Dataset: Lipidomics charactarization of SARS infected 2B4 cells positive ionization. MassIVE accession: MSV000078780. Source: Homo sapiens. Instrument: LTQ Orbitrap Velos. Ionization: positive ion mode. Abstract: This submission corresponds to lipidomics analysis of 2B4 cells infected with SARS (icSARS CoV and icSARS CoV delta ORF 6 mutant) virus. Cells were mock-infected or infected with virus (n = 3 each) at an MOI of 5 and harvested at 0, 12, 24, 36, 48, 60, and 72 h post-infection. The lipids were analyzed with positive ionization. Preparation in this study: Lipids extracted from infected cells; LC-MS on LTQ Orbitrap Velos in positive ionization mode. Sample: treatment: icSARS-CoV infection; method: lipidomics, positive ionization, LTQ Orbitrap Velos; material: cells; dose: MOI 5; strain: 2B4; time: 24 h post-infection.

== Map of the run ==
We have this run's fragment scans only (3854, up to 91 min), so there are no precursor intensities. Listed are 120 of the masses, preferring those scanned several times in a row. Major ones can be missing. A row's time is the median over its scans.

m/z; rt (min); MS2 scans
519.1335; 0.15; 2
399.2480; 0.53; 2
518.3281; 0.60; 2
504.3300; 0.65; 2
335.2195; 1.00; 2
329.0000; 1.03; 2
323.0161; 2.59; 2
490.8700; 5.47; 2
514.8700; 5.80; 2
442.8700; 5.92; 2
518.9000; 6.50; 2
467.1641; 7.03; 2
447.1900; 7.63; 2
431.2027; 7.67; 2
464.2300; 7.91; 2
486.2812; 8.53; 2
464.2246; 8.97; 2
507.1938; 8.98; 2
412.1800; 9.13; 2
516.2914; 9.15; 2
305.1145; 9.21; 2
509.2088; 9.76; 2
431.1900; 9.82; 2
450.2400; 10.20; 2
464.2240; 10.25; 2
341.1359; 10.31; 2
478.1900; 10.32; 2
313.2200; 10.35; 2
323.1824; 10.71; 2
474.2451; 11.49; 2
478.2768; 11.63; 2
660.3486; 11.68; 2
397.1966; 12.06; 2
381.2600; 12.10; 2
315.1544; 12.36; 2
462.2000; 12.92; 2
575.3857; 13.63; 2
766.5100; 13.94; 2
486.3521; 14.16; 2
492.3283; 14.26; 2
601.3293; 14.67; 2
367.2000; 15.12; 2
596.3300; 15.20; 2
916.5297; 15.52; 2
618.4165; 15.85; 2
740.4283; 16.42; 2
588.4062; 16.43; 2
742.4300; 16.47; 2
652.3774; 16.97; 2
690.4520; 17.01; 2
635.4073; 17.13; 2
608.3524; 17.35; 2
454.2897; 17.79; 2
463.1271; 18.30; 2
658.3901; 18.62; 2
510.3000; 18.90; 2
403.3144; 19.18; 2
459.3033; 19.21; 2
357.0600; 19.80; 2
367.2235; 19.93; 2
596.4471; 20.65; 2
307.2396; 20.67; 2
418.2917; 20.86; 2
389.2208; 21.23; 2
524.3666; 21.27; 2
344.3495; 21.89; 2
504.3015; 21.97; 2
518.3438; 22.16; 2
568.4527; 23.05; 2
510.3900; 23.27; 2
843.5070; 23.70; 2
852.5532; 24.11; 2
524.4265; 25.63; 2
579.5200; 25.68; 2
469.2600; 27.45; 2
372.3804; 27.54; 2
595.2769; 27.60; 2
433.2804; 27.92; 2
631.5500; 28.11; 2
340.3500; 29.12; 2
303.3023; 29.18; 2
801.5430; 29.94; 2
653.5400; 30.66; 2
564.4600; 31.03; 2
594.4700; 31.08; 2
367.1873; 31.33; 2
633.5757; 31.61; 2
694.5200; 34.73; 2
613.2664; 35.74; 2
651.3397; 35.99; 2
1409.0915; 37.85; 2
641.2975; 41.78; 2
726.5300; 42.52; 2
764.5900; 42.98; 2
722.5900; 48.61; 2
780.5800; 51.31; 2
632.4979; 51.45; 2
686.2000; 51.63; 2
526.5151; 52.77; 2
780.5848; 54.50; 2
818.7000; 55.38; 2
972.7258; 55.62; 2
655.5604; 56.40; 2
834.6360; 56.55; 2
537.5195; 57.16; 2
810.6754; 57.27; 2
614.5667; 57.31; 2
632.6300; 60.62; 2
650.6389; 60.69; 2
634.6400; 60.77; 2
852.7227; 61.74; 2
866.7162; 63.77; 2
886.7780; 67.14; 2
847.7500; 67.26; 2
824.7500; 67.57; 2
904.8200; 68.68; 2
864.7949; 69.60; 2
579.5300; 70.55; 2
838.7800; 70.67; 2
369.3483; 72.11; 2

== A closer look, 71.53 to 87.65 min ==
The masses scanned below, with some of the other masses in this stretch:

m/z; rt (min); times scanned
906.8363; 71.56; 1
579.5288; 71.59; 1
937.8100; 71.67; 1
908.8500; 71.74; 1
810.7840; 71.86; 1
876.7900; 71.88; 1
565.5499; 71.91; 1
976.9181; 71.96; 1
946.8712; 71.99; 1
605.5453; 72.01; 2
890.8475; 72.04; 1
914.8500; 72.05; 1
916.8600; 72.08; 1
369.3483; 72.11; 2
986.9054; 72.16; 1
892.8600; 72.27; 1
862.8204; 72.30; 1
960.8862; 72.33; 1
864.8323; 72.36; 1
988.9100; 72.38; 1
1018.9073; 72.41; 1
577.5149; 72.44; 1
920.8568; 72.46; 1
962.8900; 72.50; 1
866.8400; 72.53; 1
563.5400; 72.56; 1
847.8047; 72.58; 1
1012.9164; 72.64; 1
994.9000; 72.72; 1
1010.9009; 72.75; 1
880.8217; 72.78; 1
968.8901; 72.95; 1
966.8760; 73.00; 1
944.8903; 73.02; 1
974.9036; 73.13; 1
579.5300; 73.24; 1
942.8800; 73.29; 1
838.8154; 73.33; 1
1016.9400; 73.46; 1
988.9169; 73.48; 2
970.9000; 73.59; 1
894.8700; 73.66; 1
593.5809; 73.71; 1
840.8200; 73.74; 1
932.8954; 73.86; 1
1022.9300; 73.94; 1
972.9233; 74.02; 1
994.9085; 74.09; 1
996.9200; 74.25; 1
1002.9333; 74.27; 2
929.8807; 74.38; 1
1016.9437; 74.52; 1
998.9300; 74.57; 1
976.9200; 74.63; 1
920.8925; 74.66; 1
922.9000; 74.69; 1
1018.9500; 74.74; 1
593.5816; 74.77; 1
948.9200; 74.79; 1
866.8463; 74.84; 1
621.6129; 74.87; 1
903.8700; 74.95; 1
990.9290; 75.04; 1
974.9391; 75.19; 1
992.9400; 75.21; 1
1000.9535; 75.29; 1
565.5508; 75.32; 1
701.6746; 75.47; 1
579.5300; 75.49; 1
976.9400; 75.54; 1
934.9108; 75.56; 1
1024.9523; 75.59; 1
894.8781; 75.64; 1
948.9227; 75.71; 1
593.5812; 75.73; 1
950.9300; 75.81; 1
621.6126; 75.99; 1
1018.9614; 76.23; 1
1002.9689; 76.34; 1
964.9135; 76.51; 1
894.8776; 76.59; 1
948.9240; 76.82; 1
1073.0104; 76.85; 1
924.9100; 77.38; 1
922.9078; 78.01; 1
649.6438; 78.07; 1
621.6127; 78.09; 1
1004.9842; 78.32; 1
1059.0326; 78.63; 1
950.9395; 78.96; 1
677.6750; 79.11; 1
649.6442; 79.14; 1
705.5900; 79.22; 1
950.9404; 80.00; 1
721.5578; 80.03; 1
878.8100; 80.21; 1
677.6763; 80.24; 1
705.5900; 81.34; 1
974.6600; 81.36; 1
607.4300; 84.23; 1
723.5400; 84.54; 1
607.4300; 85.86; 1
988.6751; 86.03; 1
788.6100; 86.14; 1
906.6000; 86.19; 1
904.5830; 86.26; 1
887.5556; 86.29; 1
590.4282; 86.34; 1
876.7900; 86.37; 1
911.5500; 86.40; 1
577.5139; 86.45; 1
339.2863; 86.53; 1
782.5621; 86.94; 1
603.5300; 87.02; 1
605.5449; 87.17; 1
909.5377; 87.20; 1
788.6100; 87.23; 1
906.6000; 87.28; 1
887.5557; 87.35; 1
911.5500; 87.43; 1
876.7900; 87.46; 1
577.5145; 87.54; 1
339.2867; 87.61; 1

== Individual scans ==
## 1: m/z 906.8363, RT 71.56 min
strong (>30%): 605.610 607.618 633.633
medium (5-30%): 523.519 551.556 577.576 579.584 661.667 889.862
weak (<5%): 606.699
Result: Ion formula probably C57H112NO6+. This scan alone may not settle the call.

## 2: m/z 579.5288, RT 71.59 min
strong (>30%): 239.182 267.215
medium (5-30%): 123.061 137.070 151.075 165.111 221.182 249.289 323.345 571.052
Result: The ion is C37H71O4+. This scan alone may not settle the call.

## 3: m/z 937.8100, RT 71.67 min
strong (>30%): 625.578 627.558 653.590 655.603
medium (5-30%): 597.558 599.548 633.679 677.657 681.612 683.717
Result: Ion formula probably C59H110NaO6+. This scan alone may not settle the call.

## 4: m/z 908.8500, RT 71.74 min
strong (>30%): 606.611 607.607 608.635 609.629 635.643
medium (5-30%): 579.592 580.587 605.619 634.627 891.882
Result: Ion formula probably C57H112NO6+. The selected precursor is its M+2 isotope peak.

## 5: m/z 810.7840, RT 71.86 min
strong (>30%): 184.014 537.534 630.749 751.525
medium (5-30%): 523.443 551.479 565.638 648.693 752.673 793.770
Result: Ion formula probably C51H104NO5+. This scan alone may not settle the call.

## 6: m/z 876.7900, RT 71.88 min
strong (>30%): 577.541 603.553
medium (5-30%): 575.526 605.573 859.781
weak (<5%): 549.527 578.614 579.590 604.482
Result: Ion formula probably C55H106NO6+.
Peak formulas, by exact mass: m/z 603.553 C36H75O6+

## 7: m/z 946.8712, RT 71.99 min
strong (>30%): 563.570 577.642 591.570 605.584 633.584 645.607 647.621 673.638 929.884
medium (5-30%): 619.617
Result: Ion formula probably C60H116NO6+.

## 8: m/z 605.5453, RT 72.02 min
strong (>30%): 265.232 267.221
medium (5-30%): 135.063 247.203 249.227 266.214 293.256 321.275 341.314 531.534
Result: The ion is C39H73O4+. This scan alone may not settle the call.

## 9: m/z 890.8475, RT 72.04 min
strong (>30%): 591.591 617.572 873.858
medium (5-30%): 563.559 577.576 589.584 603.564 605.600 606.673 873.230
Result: Ion formula probably C57H112NO5+.
Peak formulas, by exact mass: m/z 603.564 C40H75O3+; m/z 617.572 C40H75NO3+•

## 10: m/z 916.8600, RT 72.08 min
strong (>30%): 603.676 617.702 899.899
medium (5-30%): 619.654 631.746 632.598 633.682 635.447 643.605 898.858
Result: Ion formula probably C59H114NO5+.

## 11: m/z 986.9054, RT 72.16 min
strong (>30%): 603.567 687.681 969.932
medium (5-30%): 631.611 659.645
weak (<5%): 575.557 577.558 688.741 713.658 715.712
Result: Ion formula probably C63H120NO6+.
Peak formulas, by exact mass: m/z 603.567 C40H75O3+

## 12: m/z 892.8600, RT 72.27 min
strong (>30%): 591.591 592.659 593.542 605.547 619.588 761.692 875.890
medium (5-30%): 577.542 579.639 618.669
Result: Ion formula probably C57H114NO5+.

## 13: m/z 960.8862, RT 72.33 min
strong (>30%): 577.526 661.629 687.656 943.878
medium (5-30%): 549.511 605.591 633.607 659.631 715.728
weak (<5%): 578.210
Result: Ion formula probably C61H118NO6+.

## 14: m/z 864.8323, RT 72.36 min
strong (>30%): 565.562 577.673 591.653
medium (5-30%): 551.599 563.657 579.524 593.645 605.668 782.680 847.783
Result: Ion formula probably C55H110NO5+. This scan alone may not settle the call.

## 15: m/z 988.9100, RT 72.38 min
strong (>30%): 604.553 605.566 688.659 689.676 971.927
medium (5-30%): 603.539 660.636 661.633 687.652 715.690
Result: Ion formula probably C63H120NO6+. The selected precursor is its M+2 isotope peak.

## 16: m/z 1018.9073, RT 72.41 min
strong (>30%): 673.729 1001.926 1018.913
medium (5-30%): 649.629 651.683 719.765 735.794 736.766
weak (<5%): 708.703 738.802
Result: Ion formula probably C67H120NO5+. Another ion of the same compound would help confirm this.

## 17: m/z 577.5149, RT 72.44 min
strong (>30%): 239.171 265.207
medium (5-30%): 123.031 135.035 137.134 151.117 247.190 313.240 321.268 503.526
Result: Ion formula probably C37H69O4+. This scan alone may not settle the call.

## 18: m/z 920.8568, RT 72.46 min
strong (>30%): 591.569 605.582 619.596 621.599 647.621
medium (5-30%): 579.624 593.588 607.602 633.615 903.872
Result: The ion is C58H114NO6+. Class: Glycerolipids.
Peak formulas, by exact mass: m/z 591.569 C39H75O3+; m/z 605.582 C40H77O3+; m/z 619.596 C41H79O3+; m/z 633.615 C42H81O3+

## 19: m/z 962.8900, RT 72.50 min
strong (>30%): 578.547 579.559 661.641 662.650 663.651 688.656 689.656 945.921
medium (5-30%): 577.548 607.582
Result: Ion formula probably C61H118NO6+. The selected precursor is its M+2 isotope peak.

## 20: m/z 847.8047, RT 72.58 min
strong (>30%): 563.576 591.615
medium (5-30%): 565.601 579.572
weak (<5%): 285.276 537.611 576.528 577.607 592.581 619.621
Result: Ion formula probably C55H107O5+. This scan alone may not settle the call. Much of the strong signal is not assigned to this ion.

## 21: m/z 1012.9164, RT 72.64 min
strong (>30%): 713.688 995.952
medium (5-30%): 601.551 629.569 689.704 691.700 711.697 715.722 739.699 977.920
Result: Ion formula probably C65H122NO6+.

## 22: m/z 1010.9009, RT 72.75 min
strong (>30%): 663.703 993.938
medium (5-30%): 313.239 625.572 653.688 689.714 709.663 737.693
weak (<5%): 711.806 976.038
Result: Ion formula probably C65H120NO6+. This scan alone may not settle the call.

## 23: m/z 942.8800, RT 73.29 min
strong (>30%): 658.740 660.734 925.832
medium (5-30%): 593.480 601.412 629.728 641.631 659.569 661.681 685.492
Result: Ion formula probably C61H116NO5+. Another ion of the same compound would help confirm this.

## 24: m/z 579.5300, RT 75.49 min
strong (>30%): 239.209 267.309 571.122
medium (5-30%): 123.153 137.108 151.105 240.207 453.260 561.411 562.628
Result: The ion is C37H71O4+. This scan alone may not settle the call.

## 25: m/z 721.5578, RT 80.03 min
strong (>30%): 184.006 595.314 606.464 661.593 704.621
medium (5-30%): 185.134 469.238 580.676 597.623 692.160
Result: Ion formula probably C42H78N2O5P+. This scan alone may not settle the call.

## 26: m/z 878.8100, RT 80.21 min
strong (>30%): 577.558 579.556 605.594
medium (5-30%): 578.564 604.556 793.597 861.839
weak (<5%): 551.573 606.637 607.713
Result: Ion formula probably C55H108NO6+.

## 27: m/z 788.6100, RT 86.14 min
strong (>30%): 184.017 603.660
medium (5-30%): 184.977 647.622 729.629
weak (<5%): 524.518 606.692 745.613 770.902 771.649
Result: Ion formula probably C44H87NO8P+.

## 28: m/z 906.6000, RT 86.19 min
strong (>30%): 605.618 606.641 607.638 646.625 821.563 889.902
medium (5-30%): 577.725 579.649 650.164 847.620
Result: Ion formula probably C47H89NO13P+. Another ion of the same compound would help confirm this.

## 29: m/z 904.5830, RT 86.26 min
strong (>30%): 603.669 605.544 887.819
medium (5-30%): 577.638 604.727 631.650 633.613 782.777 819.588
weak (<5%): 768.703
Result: A weak lead: PI 38:4, C47H83O13P, [M+NH4]+.

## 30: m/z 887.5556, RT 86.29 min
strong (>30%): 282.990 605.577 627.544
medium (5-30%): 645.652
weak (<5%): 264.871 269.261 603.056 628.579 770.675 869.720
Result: Ion formula probably C47H84O13P+. This scan alone may not settle the call.

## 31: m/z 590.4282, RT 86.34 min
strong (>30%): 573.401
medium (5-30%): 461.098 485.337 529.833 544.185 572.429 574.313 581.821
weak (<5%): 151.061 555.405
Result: Candidate ion formulas, none certain: C37H56N3O3+ 0.36. Precursor loses NH3 to 573.401.

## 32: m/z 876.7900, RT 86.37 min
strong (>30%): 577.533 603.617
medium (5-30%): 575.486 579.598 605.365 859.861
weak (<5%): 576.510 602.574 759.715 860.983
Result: Ion formula probably C55H106NO6+. This scan alone may not settle the call.

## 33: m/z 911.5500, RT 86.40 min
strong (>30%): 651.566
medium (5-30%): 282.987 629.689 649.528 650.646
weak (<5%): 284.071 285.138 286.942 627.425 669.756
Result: A weak lead: PI 40:7, C49H81O13P, [M+H]+. The selected precursor is its M+2 isotope peak.

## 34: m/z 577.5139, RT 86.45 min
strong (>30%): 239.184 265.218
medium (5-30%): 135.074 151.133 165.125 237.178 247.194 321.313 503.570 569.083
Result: Ion formula probably C37H69O4+.

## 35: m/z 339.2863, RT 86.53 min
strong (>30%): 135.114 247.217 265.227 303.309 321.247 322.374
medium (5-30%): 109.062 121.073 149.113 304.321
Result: The ion is C21H39O3+. This scan alone may not settle the call. Much of the strong signal is not assigned to this ion.

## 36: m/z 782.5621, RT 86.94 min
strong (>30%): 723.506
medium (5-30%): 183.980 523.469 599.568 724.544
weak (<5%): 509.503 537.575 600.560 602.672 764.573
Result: Ion formula probably C42H82NNaO8P+. This scan alone may not settle the call. Much of the strong signal is not assigned to this ion.

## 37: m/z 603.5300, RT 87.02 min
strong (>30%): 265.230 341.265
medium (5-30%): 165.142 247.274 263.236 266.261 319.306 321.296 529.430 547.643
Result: Ion formula probably C39H71O4+.

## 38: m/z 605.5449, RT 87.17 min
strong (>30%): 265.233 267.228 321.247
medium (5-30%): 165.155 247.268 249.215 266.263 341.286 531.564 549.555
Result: Ion formula probably C39H73O4+.

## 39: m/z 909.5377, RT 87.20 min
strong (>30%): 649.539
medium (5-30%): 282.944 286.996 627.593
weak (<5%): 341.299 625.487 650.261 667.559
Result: Ion formula probably C49H82O13P+. This scan alone may not settle the call.

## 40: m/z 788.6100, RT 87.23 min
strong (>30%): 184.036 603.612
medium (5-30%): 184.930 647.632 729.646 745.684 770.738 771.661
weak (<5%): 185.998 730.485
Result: Probably PC 36:1, C44H86NO8P, as [M+H]+.
Peak formulas, by exact mass: m/z 184.036 C4H11NO5P+

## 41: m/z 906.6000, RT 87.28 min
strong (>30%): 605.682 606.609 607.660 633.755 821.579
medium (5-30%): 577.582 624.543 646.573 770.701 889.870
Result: Ion formula probably C47H89NO13P+. Another ion of the same compound would help confirm this.

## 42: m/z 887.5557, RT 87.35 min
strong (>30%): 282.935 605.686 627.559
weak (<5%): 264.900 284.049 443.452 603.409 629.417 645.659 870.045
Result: Ion formula probably C47H84O13P+. This scan alone may not settle the call.

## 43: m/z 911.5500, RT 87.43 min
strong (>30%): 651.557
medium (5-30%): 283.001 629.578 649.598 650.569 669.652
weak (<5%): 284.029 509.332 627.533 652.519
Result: A weak lead: PI 38:3, C47H85O13P, [M+Na]+. This scan alone may not settle the call.
Peak formulas, by exact mass: m/z 629.578 C40H78NaO3+

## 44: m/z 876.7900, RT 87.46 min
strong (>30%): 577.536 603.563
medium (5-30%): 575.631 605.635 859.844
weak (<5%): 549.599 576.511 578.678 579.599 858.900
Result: Ion formula probably C55H106NO6+. This scan alone may not settle the call.

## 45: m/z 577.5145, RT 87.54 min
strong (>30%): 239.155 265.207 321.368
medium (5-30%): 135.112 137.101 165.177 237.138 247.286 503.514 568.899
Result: The ion is C37H69O4+. This scan alone may not settle the call.

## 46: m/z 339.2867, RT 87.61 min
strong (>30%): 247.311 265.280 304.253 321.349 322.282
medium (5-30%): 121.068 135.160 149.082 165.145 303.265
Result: The ion is C21H39O3+. This scan alone may not settle the call. Much of the strong signal is not assigned to this ion.

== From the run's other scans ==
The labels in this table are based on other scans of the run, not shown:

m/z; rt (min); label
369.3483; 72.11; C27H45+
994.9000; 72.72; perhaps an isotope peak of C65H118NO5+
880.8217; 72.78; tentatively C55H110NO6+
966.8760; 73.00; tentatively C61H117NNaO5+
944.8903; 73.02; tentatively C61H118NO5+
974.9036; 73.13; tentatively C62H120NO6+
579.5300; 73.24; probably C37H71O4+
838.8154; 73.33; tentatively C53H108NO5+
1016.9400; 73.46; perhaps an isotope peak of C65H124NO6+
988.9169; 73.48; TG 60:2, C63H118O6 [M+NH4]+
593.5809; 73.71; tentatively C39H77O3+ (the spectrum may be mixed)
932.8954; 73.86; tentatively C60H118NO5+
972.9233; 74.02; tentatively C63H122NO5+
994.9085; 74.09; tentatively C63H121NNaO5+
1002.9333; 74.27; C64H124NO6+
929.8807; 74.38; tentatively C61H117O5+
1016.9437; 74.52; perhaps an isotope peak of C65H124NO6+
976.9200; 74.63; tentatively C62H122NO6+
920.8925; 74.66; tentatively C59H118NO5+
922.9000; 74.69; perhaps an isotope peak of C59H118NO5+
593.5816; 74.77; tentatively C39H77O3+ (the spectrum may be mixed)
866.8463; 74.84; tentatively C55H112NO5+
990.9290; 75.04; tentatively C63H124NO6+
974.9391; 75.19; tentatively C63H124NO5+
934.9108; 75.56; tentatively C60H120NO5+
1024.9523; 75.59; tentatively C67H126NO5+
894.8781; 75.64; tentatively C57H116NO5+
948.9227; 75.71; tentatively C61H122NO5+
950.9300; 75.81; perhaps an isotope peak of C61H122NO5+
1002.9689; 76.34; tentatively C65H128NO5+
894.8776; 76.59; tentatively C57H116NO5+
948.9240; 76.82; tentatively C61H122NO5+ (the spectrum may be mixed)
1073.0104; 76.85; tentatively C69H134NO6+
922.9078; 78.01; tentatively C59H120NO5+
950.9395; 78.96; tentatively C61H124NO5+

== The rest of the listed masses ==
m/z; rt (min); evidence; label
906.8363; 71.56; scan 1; tentatively C57H112NO6+
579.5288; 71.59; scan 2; probably C37H71O4+
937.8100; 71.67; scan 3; tentatively C59H110NaO6+
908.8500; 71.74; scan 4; perhaps an isotope peak of C57H112NO6+
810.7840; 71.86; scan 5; tentatively C51H104NO5+
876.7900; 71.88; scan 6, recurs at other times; tentatively C55H106NO6+ (perhaps background, or a peak's tail)
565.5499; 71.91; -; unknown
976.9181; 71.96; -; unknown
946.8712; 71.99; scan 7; tentatively C60H116NO6+
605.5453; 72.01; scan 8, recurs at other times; probably C39H73O4+ (perhaps background, or a peak's tail)
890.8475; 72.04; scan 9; tentatively C57H112NO5+
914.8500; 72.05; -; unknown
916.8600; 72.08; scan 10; tentatively C59H114NO5+
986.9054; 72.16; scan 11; tentatively C63H120NO6+
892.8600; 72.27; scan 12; tentatively C57H114NO5+
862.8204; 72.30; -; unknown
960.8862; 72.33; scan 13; tentatively C61H118NO6+
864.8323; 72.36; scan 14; tentatively C55H110NO5+
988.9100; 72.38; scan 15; perhaps an isotope peak of C63H120NO6+
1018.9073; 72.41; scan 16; tentatively C67H120NO5+
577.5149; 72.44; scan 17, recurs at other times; tentatively C37H69O4+ (perhaps background, or a peak's tail)
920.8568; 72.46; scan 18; C58H114NO6+
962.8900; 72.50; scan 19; perhaps an isotope peak of C61H118NO6+
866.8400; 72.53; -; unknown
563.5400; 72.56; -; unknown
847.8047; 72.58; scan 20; tentatively C55H107O5+ (the spectrum may be mixed)
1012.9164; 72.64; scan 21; tentatively C65H122NO6+
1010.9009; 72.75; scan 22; tentatively C65H120NO6+
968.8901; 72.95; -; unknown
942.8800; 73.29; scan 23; tentatively C61H116NO5+
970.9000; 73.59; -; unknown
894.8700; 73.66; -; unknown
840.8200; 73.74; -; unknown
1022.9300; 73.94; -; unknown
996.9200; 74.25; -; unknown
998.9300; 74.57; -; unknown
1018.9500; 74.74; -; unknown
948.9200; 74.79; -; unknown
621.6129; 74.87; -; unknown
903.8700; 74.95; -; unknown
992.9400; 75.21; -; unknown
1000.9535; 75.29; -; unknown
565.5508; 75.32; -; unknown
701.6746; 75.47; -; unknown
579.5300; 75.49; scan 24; probably C37H71O4+
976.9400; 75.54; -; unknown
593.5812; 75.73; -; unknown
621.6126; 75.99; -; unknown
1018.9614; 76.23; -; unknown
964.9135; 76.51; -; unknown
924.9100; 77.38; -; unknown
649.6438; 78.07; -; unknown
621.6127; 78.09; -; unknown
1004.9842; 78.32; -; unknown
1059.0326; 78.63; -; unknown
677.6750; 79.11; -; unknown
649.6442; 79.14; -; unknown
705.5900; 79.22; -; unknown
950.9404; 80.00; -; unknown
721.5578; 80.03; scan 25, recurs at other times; tentatively C42H78N2O5P+ (perhaps background, or a peak's tail)
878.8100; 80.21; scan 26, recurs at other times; tentatively C55H108NO6+ (perhaps background, or a peak's tail)
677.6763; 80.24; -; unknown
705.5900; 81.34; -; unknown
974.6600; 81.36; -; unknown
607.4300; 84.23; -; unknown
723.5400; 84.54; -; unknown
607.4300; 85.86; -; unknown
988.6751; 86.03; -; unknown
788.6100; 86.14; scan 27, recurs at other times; tentatively C44H87NO8P+ (perhaps background, or a peak's tail)
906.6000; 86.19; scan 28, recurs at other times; tentatively C47H89NO13P+ (perhaps background, or a peak's tail)
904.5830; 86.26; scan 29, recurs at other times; tentatively PI 38:4, C47H83O13P [M+NH4]+ (perhaps background, or a peak's tail)
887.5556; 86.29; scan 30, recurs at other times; tentatively C47H84O13P+ (perhaps background, or a peak's tail)
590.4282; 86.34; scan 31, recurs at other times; unknown (perhaps background, or a peak's tail)
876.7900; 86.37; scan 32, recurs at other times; tentatively C55H106NO6+ (perhaps background, or a peak's tail)
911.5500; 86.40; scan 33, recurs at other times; perhaps an isotope peak of C49H82O13P+ (perhaps background, or a peak's tail)
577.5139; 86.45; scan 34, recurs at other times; tentatively C37H69O4+ (perhaps background, or a peak's tail)
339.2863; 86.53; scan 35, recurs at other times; probably C21H39O3+ (the spectrum may be mixed) (perhaps background, or a peak's tail)
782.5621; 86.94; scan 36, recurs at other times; tentatively C42H82NNaO8P+ (the spectrum may be mixed) (perhaps background, or a peak's tail)
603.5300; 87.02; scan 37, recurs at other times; tentatively C39H71O4+ (perhaps background, or a peak's tail)
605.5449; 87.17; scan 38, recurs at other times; tentatively C39H73O4+ (perhaps background, or a peak's tail)
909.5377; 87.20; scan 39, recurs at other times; tentatively C49H82O13P+ (perhaps background, or a peak's tail)
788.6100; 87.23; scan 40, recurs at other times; likely PC 36:1, C44H86NO8P [M+H]+ (perhaps background, or a peak's tail)
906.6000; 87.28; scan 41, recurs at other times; tentatively C47H89NO13P+ (perhaps background, or a peak's tail)
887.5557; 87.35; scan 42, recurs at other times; tentatively C47H84O13P+ (perhaps background, or a peak's tail)
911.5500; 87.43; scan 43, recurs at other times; tentatively PI 38:3, C47H85O13P [M+Na]+ (perhaps background, or a peak's tail)
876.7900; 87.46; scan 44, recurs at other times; tentatively C55H106NO6+ (perhaps background, or a peak's tail)
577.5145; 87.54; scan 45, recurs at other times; probably C37H69O4+ (perhaps background, or a peak's tail)
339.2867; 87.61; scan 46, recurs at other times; probably C21H39O3+ (the spectrum may be mixed) (perhaps background, or a peak's tail)